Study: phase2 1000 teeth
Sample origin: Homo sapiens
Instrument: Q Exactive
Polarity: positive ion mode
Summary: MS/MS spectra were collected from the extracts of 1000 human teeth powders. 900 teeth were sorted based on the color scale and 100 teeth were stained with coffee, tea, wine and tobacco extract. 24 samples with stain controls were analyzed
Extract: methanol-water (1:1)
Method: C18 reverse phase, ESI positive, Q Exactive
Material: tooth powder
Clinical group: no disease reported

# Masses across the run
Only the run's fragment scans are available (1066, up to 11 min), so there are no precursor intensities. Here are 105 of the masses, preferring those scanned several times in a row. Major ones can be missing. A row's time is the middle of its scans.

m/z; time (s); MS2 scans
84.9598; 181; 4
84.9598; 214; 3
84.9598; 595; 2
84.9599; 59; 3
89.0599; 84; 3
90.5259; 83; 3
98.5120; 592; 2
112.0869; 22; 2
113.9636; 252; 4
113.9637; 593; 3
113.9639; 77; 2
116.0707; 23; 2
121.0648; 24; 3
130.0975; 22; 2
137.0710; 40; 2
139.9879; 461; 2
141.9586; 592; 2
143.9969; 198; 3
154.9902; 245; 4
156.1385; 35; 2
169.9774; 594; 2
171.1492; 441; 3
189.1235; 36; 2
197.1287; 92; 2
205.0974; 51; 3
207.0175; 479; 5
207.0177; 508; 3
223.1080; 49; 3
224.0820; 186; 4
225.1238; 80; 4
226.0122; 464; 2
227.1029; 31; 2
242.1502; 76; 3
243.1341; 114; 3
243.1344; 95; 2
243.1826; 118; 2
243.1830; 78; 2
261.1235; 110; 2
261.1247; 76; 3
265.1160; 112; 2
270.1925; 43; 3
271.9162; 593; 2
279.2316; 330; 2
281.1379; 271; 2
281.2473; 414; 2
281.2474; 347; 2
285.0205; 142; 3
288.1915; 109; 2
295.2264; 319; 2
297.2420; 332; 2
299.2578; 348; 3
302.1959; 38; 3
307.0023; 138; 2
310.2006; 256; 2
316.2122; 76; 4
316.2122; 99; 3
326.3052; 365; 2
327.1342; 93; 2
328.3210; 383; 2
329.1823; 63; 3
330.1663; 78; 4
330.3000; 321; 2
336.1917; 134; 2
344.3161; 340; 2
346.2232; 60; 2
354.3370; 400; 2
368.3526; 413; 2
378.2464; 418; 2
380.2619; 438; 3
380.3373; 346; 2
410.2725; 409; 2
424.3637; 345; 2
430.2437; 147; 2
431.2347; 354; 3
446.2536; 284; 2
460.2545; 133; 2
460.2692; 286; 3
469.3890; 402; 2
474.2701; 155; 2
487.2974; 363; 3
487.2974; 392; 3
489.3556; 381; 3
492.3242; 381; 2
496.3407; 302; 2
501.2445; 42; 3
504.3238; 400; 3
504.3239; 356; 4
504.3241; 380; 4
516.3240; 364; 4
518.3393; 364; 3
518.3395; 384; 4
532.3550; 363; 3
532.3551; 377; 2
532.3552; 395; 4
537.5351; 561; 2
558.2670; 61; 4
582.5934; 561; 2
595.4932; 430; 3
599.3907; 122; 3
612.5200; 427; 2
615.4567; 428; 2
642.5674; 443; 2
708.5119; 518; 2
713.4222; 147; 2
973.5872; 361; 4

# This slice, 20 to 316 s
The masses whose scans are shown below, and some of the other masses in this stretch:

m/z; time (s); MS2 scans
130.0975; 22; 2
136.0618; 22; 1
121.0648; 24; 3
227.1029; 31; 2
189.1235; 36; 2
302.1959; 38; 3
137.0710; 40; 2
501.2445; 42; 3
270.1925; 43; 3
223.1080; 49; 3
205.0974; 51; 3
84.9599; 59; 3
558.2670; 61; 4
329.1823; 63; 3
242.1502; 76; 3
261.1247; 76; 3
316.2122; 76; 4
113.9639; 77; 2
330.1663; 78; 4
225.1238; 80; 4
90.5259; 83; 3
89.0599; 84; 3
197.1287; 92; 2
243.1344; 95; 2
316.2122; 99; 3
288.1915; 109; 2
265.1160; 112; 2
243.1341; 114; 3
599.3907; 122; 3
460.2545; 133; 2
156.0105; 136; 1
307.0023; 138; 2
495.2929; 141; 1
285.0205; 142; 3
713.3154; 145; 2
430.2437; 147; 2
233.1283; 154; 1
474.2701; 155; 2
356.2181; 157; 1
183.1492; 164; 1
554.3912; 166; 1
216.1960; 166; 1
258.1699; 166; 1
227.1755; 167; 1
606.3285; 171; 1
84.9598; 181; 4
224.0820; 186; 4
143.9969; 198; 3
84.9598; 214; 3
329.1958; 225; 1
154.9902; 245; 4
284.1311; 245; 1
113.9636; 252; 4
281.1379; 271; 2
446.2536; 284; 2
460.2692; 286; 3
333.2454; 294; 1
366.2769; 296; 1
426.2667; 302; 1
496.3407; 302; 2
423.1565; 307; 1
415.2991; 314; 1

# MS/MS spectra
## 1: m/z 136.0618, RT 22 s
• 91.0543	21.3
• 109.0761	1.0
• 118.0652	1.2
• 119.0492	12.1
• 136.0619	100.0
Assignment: The ion is C5H6N5+.

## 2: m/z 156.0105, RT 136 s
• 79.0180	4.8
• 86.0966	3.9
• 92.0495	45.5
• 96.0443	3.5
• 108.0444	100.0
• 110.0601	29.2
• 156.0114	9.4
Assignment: Best structure, with high confidence: Sulfanilic acid, Nc1ccc(S(=O)(=O)O)cc1 (C6H7NO3S, [M+H-H2O]+). (p = 0.96). Likely class: Benzene and substituted derivatives.
Possible structures for C6H7NO3S [M+H-H2O]+ (probability): Sulfanilic acid, Nc1ccc(S(=O)(=O)O)cc1: 0.96 | other: 0.04
Annotated peaks: 79.0180 = C5H3O+ (CH3NOS lost) | 92.0495 = C6H6N+ (piece *c1ccc(N)cc1) | 108.0444 = C6H6NO+ (OS lost) | 156.0114 = C6H6NO2S+ precursor

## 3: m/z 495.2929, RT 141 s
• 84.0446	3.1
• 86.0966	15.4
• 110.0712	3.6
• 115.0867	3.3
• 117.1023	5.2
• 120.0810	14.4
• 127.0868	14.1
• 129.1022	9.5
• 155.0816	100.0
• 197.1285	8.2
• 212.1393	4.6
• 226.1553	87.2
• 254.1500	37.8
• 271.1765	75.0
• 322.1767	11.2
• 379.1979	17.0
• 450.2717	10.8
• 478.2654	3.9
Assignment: Ion C23H39N6O6+, likely [M+H]+ of C23H38N6O6; structure open. (p = 0.87).
Annotated peaks: 86.0966 = C5H12N+ | 117.1023 = C5H13N2O+ | 120.0810 = C8H10N+ | 127.0868 = C6H11N2O+ | 129.1022 = C6H13N2O+ | 155.0816 = C7H11N2O2+ | 197.1285 = C10H17N2O2+ | 212.1393 = C10H18N3O2+ | 226.1553 = C11H20N3O2+ | 254.1500 = C12H20N3O3+ | 271.1765 = C12H23N4O3+ | 322.1767 = C16H24N3O4+ (C7H15N3O2 lost) | 379.1979 = C18H27N4O5+ (C5H12N2O lost) | 450.2717 = C22H36N5O5+ (CH3NO lost)

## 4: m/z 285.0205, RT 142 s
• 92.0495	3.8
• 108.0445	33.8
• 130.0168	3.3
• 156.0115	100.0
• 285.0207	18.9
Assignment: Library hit: Sulfachloropyridazine; C10H9ClN4O2S; [M+H]+; Nc1ccc(S(=O)(=O)Nc2ccc(Cl)nn2)cc1.
Annotated peaks: 92.0495 = C6H6N+ (piece *c1ccc(N)cc1) | 108.0445 = C6H6NO+ (C4H4ClN3OS lost) | 130.0168 = C4H5ClN3+ (piece *Nc1ccc(Cl)nn1) | 156.0115 = C6H6NO2S+ (piece *S(=O)(=O)c1ccc(N)cc1) | 285.0207 = C10H10ClN4O2S+ precursor

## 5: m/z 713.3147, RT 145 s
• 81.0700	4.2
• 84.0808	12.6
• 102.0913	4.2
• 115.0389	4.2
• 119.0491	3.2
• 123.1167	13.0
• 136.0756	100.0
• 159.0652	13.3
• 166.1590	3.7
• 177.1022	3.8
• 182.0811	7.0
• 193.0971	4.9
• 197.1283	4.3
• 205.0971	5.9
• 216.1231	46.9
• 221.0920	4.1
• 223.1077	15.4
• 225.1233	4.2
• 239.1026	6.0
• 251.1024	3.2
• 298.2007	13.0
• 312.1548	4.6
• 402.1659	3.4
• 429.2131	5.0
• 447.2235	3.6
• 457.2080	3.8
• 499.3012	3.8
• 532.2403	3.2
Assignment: Ion C34H45N6O11+, likely [M+H]+ of C34H44N6O11; structure open. (p = 0.90). Likely class: Polypeptides.
Possible structures for C34H44N6O11 [M+H]+ (probability): CC(C)CC(NC(=O)C1CCC(=O)N1)C(=O)NC(CO)C(=O)NC(Cc1ccc(O)cc1)C(=O)NCC(=O)NC(Cc1ccc(O)cc1)C(=O)O (in silico): 0.14 | CCC(C)C(NC(=O)C1CCC(=O)N1)C(=O)NC(CO)C(=O)NC(Cc1ccc(O)cc1)C(=O)NCC(=O)NC(Cc1ccc(O)cc1)C(=O)O (in silico): 0.04 | other: 0.82
Annotated peaks: 81.0700 = C6H9+ | 84.0808 = C5H10N+ | 102.0913 = C5H12NO+ | 115.0389 = C5H7O3+ | 123.1167 = C9H15+ | 136.0756 = C8H10NO+ | 159.0652 = C7H11O4+ | 182.0811 = C9H12NO3+ | 193.0971 = C10H13N2O2+ | 197.1283 = C10H17N2O2+ | 205.0971 = C11H13N2O2+ | 216.1231 = C10H18NO4+ | 221.0920 = C11H13N2O3+ | 223.1077 = C11H15N2O3+ | 225.1233 = C11H17N2O3+ | 239.1026 = C11H15N2O4+ | 298.2007 = C16H28NO4+ | 312.1548 = C14H22N3O5+

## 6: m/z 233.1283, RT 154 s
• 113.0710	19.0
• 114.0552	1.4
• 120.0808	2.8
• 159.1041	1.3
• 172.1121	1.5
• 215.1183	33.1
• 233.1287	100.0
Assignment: Ion C13H17N2O2+, likely [M+H]+ of C13H16N2O2; structure open. (p = 0.73).
Annotated peaks: 113.0710 = C5H9N2O+ (C8H8O lost) | 114.0552 = C5H8NO2+ (C8H9N lost) | 120.0808 = C8H10N+ (C5H7NO2 lost) | 172.1121 = C12H14N+ (CH3NO2 lost) | 215.1183 = C13H15N2O+ (H2O lost) | 233.1287 = C13H17N2O2+ precursor

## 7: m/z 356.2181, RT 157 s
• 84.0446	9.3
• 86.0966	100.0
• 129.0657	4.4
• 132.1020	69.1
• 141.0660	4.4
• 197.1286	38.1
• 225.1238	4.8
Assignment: The ion is C17H30N3O5+. (p = 1.00).
Annotated peaks: 84.0446 = C4H6NO+ | 86.0966 = C5H12N+ | 129.0657 = C5H9N2O2+ | 132.1020 = C6H14NO2+ | 141.0660 = C6H9N2O2+ | 197.1286 = C10H17N2O2+ (C7H13NO3 lost) | 225.1238 = C11H17N2O3+ (C6H13NO2 lost)

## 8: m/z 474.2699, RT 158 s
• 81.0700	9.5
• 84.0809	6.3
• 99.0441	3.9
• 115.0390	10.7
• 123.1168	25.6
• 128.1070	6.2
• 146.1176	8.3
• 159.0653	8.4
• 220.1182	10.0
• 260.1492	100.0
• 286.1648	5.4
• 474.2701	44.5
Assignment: Ion C23H40NO9+, likely [M+H]+ of C23H39NO9; structure open. (p = 0.94). Likely class: Carboxylic acids and derivatives.
Possible structures for C23H39NO9 [M+H]+ (probability): COC(=O)CCC(=O)OCCOCCN1C(C)(C)CC(OC(=O)CCC(=O)OC)CC1(C)C (in silico): 0.22 | other: 0.78
Annotated peaks: 81.0700 = C6H9+ | 84.0809 = C5H10N+ | 115.0390 = C5H7O3+ | 123.1168 = C9H15+ | 128.1070 = C7H14NO+ | 146.1176 = C7H16NO2+ | 159.0653 = C7H11O4+ | 220.1182 = C9H18NO5+ | 260.1492 = C12H22NO5+ | 286.1648 = C14H24NO5+ (C9H16O4 lost) | 474.2701 = C23H40NO9+ precursor

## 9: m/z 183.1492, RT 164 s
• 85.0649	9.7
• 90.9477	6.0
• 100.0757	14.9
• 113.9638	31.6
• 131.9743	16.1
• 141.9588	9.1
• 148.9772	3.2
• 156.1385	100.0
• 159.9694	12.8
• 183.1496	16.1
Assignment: Ion C10H19N2O+, likely [M+H]+ of C10H18N2O; structure open. (p = 0.92).
Annotated peaks: 85.0649 = C5H9O+ (C5H10N2 lost) | 100.0757 = C5H10NO+ (C5H9N lost) | 156.1385 = C9H18NO+ (HCN lost) | 183.1496 = C10H19N2O+ precursor

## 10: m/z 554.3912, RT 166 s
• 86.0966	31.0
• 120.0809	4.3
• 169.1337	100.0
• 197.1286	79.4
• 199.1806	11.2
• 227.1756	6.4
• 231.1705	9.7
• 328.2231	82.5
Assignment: Ion C28H52N5O6+, likely [M+H]+ of C28H51N5O6; structure open. (p = 0.99). Likely class: Polypeptides.
Annotated peaks: 86.0966 = C5H12N+ | 120.0809 = C8H10N+ | 169.1337 = C9H17N2O+ | 197.1286 = C10H17N2O2+ | 199.1806 = C11H23N2O+ | 227.1756 = C12H23N2O2+ | 231.1705 = C11H23N2O3+ | 328.2231 = C16H30N3O4+

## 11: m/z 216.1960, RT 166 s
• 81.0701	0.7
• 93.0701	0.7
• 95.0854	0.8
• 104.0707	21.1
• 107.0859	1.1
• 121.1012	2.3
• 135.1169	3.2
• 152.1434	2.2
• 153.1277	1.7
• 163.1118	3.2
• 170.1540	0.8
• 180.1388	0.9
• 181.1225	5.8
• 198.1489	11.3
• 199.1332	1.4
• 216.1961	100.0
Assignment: The ion is C12H26NO2+. (p = 0.96).
Annotated peaks: 104.0707 = C4H10NO2+ (C8H16 lost) | 107.0859 = C8H11+ | 121.1012 = C9H13+ | 135.1169 = C10H15+ | 152.1434 = C10H18N+ | 153.1277 = C10H17O+ | 216.1961 = C12H26NO2+ precursor

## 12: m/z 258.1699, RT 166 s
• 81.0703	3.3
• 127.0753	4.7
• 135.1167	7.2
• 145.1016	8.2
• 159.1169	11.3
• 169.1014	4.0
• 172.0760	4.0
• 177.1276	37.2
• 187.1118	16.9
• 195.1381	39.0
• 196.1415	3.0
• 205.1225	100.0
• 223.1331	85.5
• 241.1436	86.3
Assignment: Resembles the [M+NH4]+ spectrum of Isolactarorufin (CC1(C)CC2C(C1)C(C)(O)C13CC1(COC3=O)C2O, m/z 284.1856); the precursor differs by -C2H2. So [M+NH4]+ of C13H20O4. The scaffold is a hypothesis.
Annotated peaks: 81.0703 = C6H9+ (C7H15NO4 lost) | 135.1167 = C10H15+ (C3H9NO4 lost) | 145.1016 = C11H13+ | 159.1169 = C12H15+ | 177.1276 = C12H17O+ | 187.1118 = C13H15O+ | 195.1381 = C12H19O2+ (CH5NO2 lost) | 205.1225 = C13H17O2+ (2 H2O + NH3 lost) | 223.1331 = C13H19O3+ (H2O + NH3 lost) | 241.1436 = C13H21O4+ (NH3 lost)

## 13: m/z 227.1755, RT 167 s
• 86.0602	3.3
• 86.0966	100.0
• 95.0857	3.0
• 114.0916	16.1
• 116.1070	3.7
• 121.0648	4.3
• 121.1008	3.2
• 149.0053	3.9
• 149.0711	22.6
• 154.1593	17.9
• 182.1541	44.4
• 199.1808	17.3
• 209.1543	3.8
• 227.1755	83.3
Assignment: The ion is C12H23N2O2+. (p = 0.99). Likely class: Carboxylic acids and derivatives.
Annotated peaks: 86.0966 = C5H12N+ (C7H11NO2 lost) | 114.0916 = C6H12NO+ (C6H11NO lost) | 121.0648 = C8H9O+ | 154.1593 = C10H20N+ (C2H3NO2 lost) | 182.1541 = C11H20NO+ (CH3NO lost) | 199.1808 = C11H23N2O+ (CO lost) | 227.1755 = C12H23N2O2+ precursor

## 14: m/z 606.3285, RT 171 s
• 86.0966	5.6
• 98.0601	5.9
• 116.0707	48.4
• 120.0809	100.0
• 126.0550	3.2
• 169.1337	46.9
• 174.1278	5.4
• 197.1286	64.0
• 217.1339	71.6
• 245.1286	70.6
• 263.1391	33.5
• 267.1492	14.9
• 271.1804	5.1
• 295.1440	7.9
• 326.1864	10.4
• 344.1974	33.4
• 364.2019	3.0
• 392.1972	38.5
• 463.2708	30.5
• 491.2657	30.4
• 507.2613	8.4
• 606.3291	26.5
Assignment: Ion C33H44N5O6+, likely [M+H]+ of C33H43N5O6; structure open. (p = 1.00). Likely class: Polypeptides.
Possible structures for C33H43N5O6 [M+H]+ (probability): CC(C)C(N)C(=O)N1CCCC1C(=O)NC(Cc1ccccc1)C(=O)NC(Cc1ccccc1)C(=O)N1CCCC1C(=O)O (in silico): 0.22 | other: 0.78
Annotated peaks: 86.0966 = C5H12N+ | 98.0601 = C5H8NO+ | 116.0707 = C5H10NO2+ | 120.0809 = C8H10N+ | 169.1337 = C9H17N2O+ | 174.1278 = C12H16N+ | 197.1286 = C10H17N2O2+ | 217.1339 = C13H17N2O+ | 245.1286 = C14H17N2O2+ | 263.1391 = C14H19N2O3+ | 267.1492 = C17H19N2O+ | 271.1804 = C17H23N2O+ | 295.1440 = C18H19N2O2+ | 326.1864 = C19H24N3O2+ | 344.1974 = C19H26N3O3+ | 392.1972 = C23H26N3O3+ | 463.2708 = C27H35N4O3+ (C6H9NO3 lost) | 491.2657 = C28H35N4O4+ (C5H9NO2 lost) | 507.2613 = C28H35N4O5+ (C5H9NO lost) | 606.3291 = C33H44N5O6+ precursor

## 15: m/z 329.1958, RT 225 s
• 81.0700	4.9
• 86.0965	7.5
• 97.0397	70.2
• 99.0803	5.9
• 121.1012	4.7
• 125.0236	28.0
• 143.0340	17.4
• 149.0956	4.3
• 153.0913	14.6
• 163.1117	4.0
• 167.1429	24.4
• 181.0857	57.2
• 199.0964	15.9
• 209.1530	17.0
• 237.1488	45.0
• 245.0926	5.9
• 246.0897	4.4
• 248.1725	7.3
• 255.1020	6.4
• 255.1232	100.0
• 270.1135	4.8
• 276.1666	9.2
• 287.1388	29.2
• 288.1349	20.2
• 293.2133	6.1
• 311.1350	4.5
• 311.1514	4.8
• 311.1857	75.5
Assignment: Ion C17H29O6+, likely [M+H]+ of C17H28O6; structure open. (p = 0.83).
Annotated peaks: 81.0700 = C6H9+ | 99.0803 = C6H11O+ | 121.1012 = C9H13+ | 125.0236 = C6H5O3+ | 143.0340 = C6H7O4+ (C11H22O2 lost) | 149.0956 = C10H13O+ (C7H16O5 lost) | 153.0913 = C9H13O2+ (C8H16O4 lost) | 163.1117 = C11H15O+ (C6H14O5 lost) | 167.1429 = C11H19O+ (C6H10O5 lost) | 181.0857 = C10H13O3+ (C7H16O3 lost) | 199.0964 = C10H15O4+ (C7H14O2 lost) | 209.1530 = C13H21O2+ (C4H8O4 lost) | 237.1488 = C14H21O3+ (C3H8O3 lost) | 255.1232 = C13H19O5+ (C4H10O lost) | 311.1857 = C17H27O5+ (H2O lost)

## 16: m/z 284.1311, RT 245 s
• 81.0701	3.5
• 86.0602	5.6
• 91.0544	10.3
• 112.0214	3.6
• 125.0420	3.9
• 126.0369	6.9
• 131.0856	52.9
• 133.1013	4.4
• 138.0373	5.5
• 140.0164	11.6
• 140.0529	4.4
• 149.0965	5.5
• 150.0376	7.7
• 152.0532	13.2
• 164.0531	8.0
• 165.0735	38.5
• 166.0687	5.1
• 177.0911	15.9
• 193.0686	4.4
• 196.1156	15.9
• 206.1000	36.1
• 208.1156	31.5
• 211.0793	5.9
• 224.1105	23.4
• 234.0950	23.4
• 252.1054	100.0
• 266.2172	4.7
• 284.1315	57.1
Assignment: Ion C14H22NO3S+, likely [M+H]+ of C14H21NO3S; structure open. (p = 0.84).
Annotated peaks: 86.0602 = C4H8NO+ (C10H14O2S lost) | 91.0544 = C7H7+ (C7H15NO3S lost) | 126.0369 = C6H8NS+ (C8H14O3 lost) | 131.0856 = C10H11+ (C4H11NO3S lost) | 133.1013 = C10H13+ (C4H9NO3S lost) | 138.0373 = C7H8NS+ (C7H14O3 lost) | 140.0164 = C6H6NOS+ (C8H16O2 lost) | 140.0529 = C7H10NS+ (C7H12O3 lost) | 149.0965 = C10H13O+ (C4H9NO2S lost) | 150.0376 = C8H8NS+ (C6H14O3 lost) | 152.0532 = C8H10NS+ (C6H12O3 lost) | 164.0531 = C9H10NS+ (C5H12O3 lost) | 165.0735 = C10H13S+ (C4H9NO3 lost) | 166.0687 = C9H12NS+ (C5H10O3 lost) | 177.0911 = C11H13O2+ (C3H9NOS lost) | 193.0686 = C11H13OS+ (C3H9NO2 lost) | 196.1156 = C11H18NS+ (C3H4O3 lost) | 206.1000 = C12H16NS+ (C2H6O3 lost) | 208.1156 = C12H18NS+ (C2H4O3 lost) | 211.0793 = C11H15O2S+ (C3H7NO lost) | 224.1105 = C12H18NOS+ (C2H4O2 lost) | 234.0950 = C13H16NOS+ | 252.1054 = C13H18NO2S+ (CH4O lost) | 284.1315 = C14H22NO3S+ precursor

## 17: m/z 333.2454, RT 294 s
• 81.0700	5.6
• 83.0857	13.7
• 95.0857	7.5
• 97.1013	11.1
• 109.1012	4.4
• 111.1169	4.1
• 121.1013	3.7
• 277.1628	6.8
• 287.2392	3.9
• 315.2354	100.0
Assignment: Tentative composition C18H37O3S+. (p = 0.68).
Possible structures for C18H36O3S [M+H]+ (probability): 2-hexadecylsulfinylacetic acid, CCCCCCCCCCCCCCCCS(=O)CC(=O)O: 0.12 | other: 0.88
Annotated peaks: 81.0700 = C6H9+ | 83.0857 = C6H11+ | 95.0857 = C7H11+ | 97.1013 = C7H13+ | 109.1012 = C8H13+ | 111.1169 = C8H15+ | 315.2354 = C18H35O2S+ (H2O lost)

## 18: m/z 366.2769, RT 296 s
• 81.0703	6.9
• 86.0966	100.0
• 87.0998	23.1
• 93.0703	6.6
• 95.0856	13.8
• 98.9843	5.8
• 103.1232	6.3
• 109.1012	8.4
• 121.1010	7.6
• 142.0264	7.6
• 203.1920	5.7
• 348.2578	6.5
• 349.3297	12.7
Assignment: Fragments with one fitting formula: 121.1010 C9H13+, 109.1012 C8H13+, 103.1232 C5H15N2+, 95.0856 C7H11+, 93.0703 C7H9+, 86.0966 C5H12N+, 81.0703 C6H9+. Ranked ion formulas (unconfirmed): C18H41NO4P+, score 0.16. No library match.

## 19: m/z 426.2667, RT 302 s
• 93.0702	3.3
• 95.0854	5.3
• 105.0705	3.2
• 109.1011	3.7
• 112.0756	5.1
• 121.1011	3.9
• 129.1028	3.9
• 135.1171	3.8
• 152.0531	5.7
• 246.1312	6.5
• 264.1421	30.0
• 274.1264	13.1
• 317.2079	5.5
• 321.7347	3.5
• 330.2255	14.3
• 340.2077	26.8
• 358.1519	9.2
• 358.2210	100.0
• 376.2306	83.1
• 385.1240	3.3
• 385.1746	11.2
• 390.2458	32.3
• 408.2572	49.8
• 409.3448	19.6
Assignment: Tentative composition C23H40NO4S+. (p = 0.83).
Annotated peaks: 95.0854 = C7H11+ | 112.0756 = C6H10NO+ | 152.0531 = C8H10NS+ | 264.1421 = C15H22NOS+ (C8H18O3 lost) | 330.2255 = C21H32NS+ | 340.2077 = C19H32O3S+• | 358.2210 = C22H32NOS+ | 376.2306 = C22H34NO2S+ | 390.2458 = C23H36NO2S+ (2 H2O lost) | 408.2572 = C23H38NO3S+ (H2O lost)

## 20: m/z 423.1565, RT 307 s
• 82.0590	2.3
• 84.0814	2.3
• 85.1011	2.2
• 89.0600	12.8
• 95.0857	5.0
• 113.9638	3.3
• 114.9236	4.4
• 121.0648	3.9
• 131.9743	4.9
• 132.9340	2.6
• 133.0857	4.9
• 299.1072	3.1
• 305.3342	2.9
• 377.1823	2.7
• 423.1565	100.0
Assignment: Fragments with one fitting formula: 95.0857 C7H11+, 89.0600 C4H9O2+, 85.1011 C6H13+, 84.0814 C5H10N+. Formula: undetermined. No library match.

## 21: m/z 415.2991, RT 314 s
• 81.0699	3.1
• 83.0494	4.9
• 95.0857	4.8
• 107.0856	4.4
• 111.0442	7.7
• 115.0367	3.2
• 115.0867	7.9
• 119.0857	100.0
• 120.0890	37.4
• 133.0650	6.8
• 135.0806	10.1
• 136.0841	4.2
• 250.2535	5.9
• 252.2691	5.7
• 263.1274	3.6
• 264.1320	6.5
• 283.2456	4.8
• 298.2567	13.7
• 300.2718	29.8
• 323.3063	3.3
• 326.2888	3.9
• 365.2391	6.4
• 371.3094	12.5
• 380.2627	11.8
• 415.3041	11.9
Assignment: Neutral losses: H2O + NH3 to 380.2627, CO2 to 371.3094. Fragments with one fitting formula: 135.0806 C9H11O+, 119.0857 C9H11+, 115.0867 C5H11N2O+, 111.0442 C6H7O2+. Ranked ion formulas (unconfirmed): C22H43N2O3S+, score 0.35. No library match.

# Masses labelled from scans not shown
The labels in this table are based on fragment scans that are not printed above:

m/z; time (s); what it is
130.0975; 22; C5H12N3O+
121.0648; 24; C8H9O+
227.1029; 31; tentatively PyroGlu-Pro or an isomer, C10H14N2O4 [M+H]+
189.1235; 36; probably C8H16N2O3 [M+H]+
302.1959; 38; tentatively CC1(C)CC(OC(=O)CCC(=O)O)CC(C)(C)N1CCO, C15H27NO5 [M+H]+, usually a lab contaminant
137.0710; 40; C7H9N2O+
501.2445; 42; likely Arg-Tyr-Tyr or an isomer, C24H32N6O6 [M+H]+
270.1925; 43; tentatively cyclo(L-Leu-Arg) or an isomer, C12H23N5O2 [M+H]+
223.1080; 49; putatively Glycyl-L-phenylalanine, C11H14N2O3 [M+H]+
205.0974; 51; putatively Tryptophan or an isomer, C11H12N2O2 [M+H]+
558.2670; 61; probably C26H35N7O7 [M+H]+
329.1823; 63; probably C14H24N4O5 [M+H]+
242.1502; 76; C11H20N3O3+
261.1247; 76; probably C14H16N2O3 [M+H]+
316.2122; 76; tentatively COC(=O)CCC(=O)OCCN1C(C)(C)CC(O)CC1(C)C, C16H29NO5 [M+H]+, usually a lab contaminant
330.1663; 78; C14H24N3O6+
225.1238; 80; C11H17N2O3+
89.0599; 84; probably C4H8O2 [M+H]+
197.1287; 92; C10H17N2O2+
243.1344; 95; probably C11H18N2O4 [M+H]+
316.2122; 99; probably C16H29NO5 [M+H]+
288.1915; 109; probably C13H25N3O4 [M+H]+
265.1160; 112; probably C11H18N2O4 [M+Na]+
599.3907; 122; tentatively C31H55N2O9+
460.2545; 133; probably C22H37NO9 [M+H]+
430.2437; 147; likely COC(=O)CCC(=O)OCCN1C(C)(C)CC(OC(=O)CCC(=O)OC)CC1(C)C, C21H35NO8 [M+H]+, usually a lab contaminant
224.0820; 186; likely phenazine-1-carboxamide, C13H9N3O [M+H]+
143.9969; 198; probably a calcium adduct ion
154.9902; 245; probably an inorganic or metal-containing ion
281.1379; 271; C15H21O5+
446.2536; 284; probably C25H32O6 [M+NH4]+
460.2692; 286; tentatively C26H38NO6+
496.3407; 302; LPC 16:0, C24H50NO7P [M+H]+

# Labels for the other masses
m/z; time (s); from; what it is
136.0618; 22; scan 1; probably C5H6N5+
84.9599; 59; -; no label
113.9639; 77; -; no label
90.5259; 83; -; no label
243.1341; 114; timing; probably [M+H]+ of the molecule that gives 265.1160 (C11H18N2O4)
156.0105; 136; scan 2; Sulfanilic acid, C6H7NO3S [M+H-H2O]+, usually a lab contaminant
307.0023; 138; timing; probably [M+Na]+ of the molecule that gives 285.0205 (putatively Sulfachloropyridazine), often an added standard
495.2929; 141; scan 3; probably C23H38N6O6 [M+H]+
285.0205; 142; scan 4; putatively Sulfachloropyridazine, C10H9ClN4O2S [M+H]+, often an added standard
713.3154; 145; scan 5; probably C34H44N6O11 [M+H]+
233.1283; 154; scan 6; probably C13H16N2O2 [M+H]+
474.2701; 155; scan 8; probably C23H39NO9 [M+H]+
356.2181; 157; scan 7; C17H30N3O5+
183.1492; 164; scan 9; probably C10H18N2O [M+H]+
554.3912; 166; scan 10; probably C28H51N5O6 [M+H]+
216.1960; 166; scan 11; C12H26NO2+
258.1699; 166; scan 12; probably C13H20O4 [M+NH4]+
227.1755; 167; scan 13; C12H23N2O2+
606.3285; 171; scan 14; probably C33H43N5O6 [M+H]+
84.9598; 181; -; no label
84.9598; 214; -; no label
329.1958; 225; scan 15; probably C17H28O6 [M+H]+
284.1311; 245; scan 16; probably C14H21NO3S [M+H]+
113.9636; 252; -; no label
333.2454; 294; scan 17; tentatively C18H37O3S+
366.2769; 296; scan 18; no label
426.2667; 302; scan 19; tentatively C23H40NO4S+
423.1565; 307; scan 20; no label
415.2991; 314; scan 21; no label

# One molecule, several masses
- At 112 s, 2 masses probably come from one molecule, C11H18N2O4: 265.1160 [M+Na]+ and 243.1341 [M+H]+.
- At 142 s, 2 masses probably come from one molecule, putatively Sulfachloropyridazine (C10H9ClN4O2S), often an added standard: 285.0205 [M+H]+ and 307.0023 [M+Na]+.